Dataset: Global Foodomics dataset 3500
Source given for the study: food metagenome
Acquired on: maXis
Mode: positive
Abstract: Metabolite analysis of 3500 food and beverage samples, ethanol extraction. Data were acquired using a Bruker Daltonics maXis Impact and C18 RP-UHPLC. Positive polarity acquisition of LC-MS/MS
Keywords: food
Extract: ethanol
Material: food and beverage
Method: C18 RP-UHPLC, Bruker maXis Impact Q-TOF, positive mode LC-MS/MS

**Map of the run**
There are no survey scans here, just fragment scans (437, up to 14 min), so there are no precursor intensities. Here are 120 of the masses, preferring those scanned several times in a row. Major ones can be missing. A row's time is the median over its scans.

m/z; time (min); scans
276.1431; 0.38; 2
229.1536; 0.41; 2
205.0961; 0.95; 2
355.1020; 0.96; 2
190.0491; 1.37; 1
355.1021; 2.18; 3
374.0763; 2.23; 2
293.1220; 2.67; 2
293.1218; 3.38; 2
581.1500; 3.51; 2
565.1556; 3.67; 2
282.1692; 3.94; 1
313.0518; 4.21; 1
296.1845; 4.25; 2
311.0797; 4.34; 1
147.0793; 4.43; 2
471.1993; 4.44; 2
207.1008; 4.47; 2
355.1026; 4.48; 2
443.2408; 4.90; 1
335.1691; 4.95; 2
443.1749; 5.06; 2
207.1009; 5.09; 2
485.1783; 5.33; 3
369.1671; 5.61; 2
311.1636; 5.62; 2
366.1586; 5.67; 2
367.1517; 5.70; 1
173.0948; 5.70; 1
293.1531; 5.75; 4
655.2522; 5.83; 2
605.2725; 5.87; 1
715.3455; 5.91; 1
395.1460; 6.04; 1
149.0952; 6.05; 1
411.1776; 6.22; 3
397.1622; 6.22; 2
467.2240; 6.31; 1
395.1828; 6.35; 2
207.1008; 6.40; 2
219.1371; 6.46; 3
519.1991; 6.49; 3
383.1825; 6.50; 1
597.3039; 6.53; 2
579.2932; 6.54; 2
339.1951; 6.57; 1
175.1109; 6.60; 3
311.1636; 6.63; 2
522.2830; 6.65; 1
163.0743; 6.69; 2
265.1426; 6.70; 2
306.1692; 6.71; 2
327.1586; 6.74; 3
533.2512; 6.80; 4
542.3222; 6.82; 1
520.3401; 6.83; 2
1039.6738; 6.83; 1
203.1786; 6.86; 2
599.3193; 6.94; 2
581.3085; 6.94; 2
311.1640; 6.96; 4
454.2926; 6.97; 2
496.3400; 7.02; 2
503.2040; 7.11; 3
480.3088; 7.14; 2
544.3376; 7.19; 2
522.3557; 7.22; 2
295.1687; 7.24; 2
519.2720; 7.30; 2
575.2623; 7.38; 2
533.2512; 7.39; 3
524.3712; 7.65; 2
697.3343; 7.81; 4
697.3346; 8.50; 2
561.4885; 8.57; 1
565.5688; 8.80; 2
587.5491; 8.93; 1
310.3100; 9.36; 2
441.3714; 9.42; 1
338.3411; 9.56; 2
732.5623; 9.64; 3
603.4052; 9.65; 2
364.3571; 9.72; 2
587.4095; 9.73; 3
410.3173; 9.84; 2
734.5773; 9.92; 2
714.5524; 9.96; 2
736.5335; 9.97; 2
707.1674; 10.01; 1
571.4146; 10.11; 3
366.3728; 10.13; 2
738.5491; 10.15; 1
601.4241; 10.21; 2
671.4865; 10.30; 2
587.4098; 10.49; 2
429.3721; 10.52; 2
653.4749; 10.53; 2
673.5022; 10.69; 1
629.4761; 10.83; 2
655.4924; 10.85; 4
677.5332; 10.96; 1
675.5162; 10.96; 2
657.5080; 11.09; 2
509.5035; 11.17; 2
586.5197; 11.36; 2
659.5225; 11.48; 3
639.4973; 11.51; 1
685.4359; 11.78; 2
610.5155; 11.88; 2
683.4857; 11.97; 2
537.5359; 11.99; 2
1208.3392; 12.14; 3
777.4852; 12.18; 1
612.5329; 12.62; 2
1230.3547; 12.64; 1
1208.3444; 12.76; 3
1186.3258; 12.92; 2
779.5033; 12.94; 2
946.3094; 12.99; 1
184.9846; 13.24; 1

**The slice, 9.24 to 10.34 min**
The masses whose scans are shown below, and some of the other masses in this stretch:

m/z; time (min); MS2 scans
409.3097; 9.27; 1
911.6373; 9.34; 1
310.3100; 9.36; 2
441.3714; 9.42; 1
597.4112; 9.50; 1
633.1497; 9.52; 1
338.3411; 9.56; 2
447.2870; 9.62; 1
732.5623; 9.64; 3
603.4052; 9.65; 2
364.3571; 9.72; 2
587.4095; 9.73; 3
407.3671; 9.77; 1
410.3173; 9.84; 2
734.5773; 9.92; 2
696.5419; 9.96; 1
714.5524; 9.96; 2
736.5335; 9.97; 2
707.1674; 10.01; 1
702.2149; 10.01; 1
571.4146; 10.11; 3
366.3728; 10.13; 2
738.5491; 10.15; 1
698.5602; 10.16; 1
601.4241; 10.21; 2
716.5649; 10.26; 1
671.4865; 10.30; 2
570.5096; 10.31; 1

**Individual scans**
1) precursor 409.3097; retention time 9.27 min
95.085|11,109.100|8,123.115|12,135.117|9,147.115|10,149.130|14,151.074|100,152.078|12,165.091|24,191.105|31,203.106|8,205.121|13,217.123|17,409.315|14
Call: The ion is C28H41O2+. Likely class: Prenol lipids.
Structure candidates for C28H42O3 [M+H-H2O]+, most likely first: 0.12 13'-Hydroxy-gamma-tocotrienol, CC(=CCCC(C)=CCCC(C)=CCCC1(C)CCc2cc(O)c(C)c(C)c2O1)CO | 0.88 not listed

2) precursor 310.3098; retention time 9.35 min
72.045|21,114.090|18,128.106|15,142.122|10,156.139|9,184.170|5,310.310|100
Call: Likely the lipid FA 18:1 amide of dimethylamine (C20H39NO, [M+H]+).

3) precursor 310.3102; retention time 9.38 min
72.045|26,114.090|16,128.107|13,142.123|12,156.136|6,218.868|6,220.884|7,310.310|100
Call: Likely the lipid FA 18:1 amide of dimethylamine (C20H39NO, [M+H]+).

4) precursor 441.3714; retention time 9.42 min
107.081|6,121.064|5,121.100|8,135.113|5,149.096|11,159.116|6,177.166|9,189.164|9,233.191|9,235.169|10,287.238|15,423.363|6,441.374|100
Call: The ion is C30H49O2+. Likely class: Prenol lipids.

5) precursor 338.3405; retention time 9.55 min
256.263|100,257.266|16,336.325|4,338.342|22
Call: [M+H]+ of C22H43NO; probably N-cyclohexylhexadecanamide, CCCCCCCCCCCCCCCC(=O)NC1CCCCC1 or a near isomer. Likely class: Fatty Acyls.

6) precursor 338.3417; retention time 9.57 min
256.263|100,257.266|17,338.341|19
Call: [M+H]+ of C22H43NO; probably N-cyclohexylhexadecanamide, CCCCCCCCCCCCCCCC(=O)NC1CCCCC1 or a near isomer. Likely class: Fatty Acyls.

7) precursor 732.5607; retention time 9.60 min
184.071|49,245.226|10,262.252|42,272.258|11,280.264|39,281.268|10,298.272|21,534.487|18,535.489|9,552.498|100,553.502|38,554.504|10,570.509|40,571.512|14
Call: Mass differences fit C6H10O5 to 570.509, C6H12O6 to 552.498.

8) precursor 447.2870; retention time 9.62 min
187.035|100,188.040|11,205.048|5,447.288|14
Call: C28H40NaO3+; most likely C28H40O3 as [M+Na]+. No structure assigned.

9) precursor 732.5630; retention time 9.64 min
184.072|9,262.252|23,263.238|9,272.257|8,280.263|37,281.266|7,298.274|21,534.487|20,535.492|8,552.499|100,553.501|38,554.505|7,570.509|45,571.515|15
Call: C40H78NO10+; most likely C40H77NO10 as [M+H]+. No structure assigned. Likely class: Sphingolipids.

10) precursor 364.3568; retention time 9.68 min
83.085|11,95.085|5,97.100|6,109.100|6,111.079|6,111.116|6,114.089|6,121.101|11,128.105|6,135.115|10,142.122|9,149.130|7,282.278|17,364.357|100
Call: Tentatively the lipid FA 18:1 amide of cyclohexylamine (C24H45NO, [M+H]+).

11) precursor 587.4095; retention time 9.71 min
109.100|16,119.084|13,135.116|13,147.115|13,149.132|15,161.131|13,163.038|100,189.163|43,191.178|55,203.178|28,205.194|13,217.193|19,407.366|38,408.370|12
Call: Tentative composition C39H55O4+.

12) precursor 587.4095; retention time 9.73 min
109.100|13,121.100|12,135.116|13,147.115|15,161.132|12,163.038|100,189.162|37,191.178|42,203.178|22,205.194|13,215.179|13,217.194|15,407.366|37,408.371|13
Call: Tentative composition C39H55O4+.

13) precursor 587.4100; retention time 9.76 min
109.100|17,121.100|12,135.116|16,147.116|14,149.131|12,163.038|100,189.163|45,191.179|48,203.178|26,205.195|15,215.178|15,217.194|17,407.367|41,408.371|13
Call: Tentative composition C39H55O4+.

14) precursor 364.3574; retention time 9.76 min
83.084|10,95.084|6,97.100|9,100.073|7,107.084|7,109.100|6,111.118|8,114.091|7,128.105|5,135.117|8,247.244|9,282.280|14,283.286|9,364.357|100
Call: Tentatively the lipid FA 18:1 amide of cyclohexylamine (C24H45NO, [M+H]+).

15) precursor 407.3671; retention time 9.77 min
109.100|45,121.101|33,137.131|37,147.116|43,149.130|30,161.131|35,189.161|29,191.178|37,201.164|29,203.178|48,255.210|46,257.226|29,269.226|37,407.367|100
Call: Low-mass fragments fit 121.101 C9H13+. Candidate ion formulas, none certain: C30H47+ 0.80.

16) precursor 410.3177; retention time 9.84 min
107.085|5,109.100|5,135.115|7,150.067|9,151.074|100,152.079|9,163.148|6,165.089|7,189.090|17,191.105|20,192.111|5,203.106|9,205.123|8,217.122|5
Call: Formula only (level 4): ion C28H42O2+; adduct uncertain.

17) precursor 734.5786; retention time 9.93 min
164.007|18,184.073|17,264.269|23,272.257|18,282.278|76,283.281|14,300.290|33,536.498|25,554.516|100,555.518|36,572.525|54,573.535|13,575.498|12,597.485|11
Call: C40H80NO10+; most likely C40H79NO10 as [M+H]+. No structure assigned. Likely class: Sphingolipids.

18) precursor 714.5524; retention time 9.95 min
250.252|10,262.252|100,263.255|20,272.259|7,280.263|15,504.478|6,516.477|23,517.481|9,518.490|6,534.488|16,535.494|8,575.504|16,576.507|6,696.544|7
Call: Mass differences fit C6H12O6 to 534.488. Tentatively the lipid HexCer 34:2;O3 (C40H75NO9, [M+H]+).

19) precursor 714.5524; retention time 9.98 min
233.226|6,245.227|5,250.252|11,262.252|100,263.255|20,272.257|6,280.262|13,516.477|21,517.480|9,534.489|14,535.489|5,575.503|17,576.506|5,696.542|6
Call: Mass differences fit C6H12O6 to 534.489. Tentatively the lipid HexCer 34:2;O3 (C40H75NO9, [M+H]+).

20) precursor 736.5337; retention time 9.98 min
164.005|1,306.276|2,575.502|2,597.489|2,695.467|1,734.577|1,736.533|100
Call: Comes out with scan 18, and together they fit one molecule, C40H75NO9, as [M+H]+ there and [M+Na]+ here. The ion is then C40H75NNaO9+.

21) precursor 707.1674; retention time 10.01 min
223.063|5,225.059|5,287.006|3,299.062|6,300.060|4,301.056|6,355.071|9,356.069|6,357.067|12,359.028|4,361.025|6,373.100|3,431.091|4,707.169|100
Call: Likely siloxane background ion. A better scan would help confirm this.

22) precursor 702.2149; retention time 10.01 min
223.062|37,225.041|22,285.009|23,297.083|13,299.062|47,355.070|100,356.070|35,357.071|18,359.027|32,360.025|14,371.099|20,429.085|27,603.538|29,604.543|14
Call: Likely siloxane background ion.

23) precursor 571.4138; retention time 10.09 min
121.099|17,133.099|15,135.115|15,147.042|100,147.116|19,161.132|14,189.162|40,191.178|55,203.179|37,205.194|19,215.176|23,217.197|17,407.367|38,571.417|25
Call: Tentative composition C39H55O3+.

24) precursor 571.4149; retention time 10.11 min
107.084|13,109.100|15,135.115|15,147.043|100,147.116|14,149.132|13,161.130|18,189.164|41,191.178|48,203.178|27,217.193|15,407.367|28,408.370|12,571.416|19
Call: Tentative composition C39H55O3+.

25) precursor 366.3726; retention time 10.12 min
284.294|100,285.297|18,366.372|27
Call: Tentatively N-cyclohexyloctadecanamide, CCCCCCCCCCCCCCCCCC(=O)NC1CCCCC1 or a related isomer (C24H47NO, [M+H]+).

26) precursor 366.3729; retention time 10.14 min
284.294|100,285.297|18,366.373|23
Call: Tentatively N-cyclohexyloctadecanamide, CCCCCCCCCCCCCCCCCC(=O)NC1CCCCC1 or a related isomer (C24H47NO, [M+H]+).

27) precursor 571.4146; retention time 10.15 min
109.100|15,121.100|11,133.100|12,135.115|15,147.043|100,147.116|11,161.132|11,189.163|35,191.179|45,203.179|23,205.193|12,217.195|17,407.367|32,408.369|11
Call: Tentative composition C39H55O3+.

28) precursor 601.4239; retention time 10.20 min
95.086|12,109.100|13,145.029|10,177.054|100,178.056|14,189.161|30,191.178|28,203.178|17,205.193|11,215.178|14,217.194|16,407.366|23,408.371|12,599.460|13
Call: The ion is C40H57O4+.

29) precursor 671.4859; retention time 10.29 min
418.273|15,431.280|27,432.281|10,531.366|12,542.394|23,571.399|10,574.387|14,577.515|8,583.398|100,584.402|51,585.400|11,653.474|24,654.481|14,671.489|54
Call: Mass differences fit H2O to 653.474.

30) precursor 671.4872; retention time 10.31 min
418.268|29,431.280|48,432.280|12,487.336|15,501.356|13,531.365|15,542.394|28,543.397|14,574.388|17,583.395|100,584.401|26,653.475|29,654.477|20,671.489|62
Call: Mass differences fit H2O to 653.475. Tentative composition C39H68NaO7+.

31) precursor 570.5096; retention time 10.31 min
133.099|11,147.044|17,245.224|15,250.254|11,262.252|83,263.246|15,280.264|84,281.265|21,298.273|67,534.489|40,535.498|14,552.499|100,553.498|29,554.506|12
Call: Mass differences fit H2O to 552.499, 2 H2O to 534.489. C34H68NO5+; most likely C34H67NO5 as [M+H]+. No structure assigned.

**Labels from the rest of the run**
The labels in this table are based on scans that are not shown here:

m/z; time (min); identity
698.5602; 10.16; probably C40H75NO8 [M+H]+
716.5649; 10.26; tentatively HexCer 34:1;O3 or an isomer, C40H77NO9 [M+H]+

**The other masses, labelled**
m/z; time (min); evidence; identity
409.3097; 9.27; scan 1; C28H41O2+
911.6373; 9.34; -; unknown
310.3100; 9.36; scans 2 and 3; likely FA 18:1 amide of dimethylamine, C20H39NO [M+H]+, usually a lab contaminant
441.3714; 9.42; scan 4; C30H49O2+
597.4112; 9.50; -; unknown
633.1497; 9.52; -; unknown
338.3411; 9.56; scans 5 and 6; likely N-cyclohexylhexadecanamide or an isomer, C22H43NO [M+H]+, usually a lab contaminant
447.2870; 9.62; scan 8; probably C28H40O3 [M+Na]+
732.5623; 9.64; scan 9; probably C40H77NO10 [M+H]+
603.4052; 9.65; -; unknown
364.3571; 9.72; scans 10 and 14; tentatively FA 18:1 amide of cyclohexylamine, C24H45NO [M+H]+, usually a lab contaminant
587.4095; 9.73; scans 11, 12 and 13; tentatively C39H55O4+
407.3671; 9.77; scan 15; unknown
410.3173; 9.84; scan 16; C28H42O2+
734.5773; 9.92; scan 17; probably C40H79NO10 [M+H]+
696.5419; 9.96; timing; probably [M+H-H2O]+ of the molecule that gives 714.5524 (tentatively HexCer 34:2;O3)
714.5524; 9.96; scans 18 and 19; tentatively HexCer 34:2;O3, C40H75NO9 [M+H]+
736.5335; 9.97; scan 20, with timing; probably [M+Na]+ of the molecule that gives 714.5524 (tentatively HexCer 34:2;O3)
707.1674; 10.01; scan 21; probably a siloxane background ion
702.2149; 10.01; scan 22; probably a siloxane background ion
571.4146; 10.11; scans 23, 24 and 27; tentatively C39H55O3+
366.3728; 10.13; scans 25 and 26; tentatively N-cyclohexyloctadecanamide or an isomer, C24H47NO [M+H]+, usually a lab contaminant
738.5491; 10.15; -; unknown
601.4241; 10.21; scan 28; C40H57O4+
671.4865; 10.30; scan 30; tentatively C39H68NaO7+
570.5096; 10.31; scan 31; probably C34H67NO5 [M+H]+

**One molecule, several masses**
- At 9.96 min, 3 masses probably come from one molecule, tentatively HexCer 34:2;O3 (C40H75NO9): 714.5524 [M+H]+, 736.5335 [M+Na]+ and 696.5419 [M+H-H2O]+.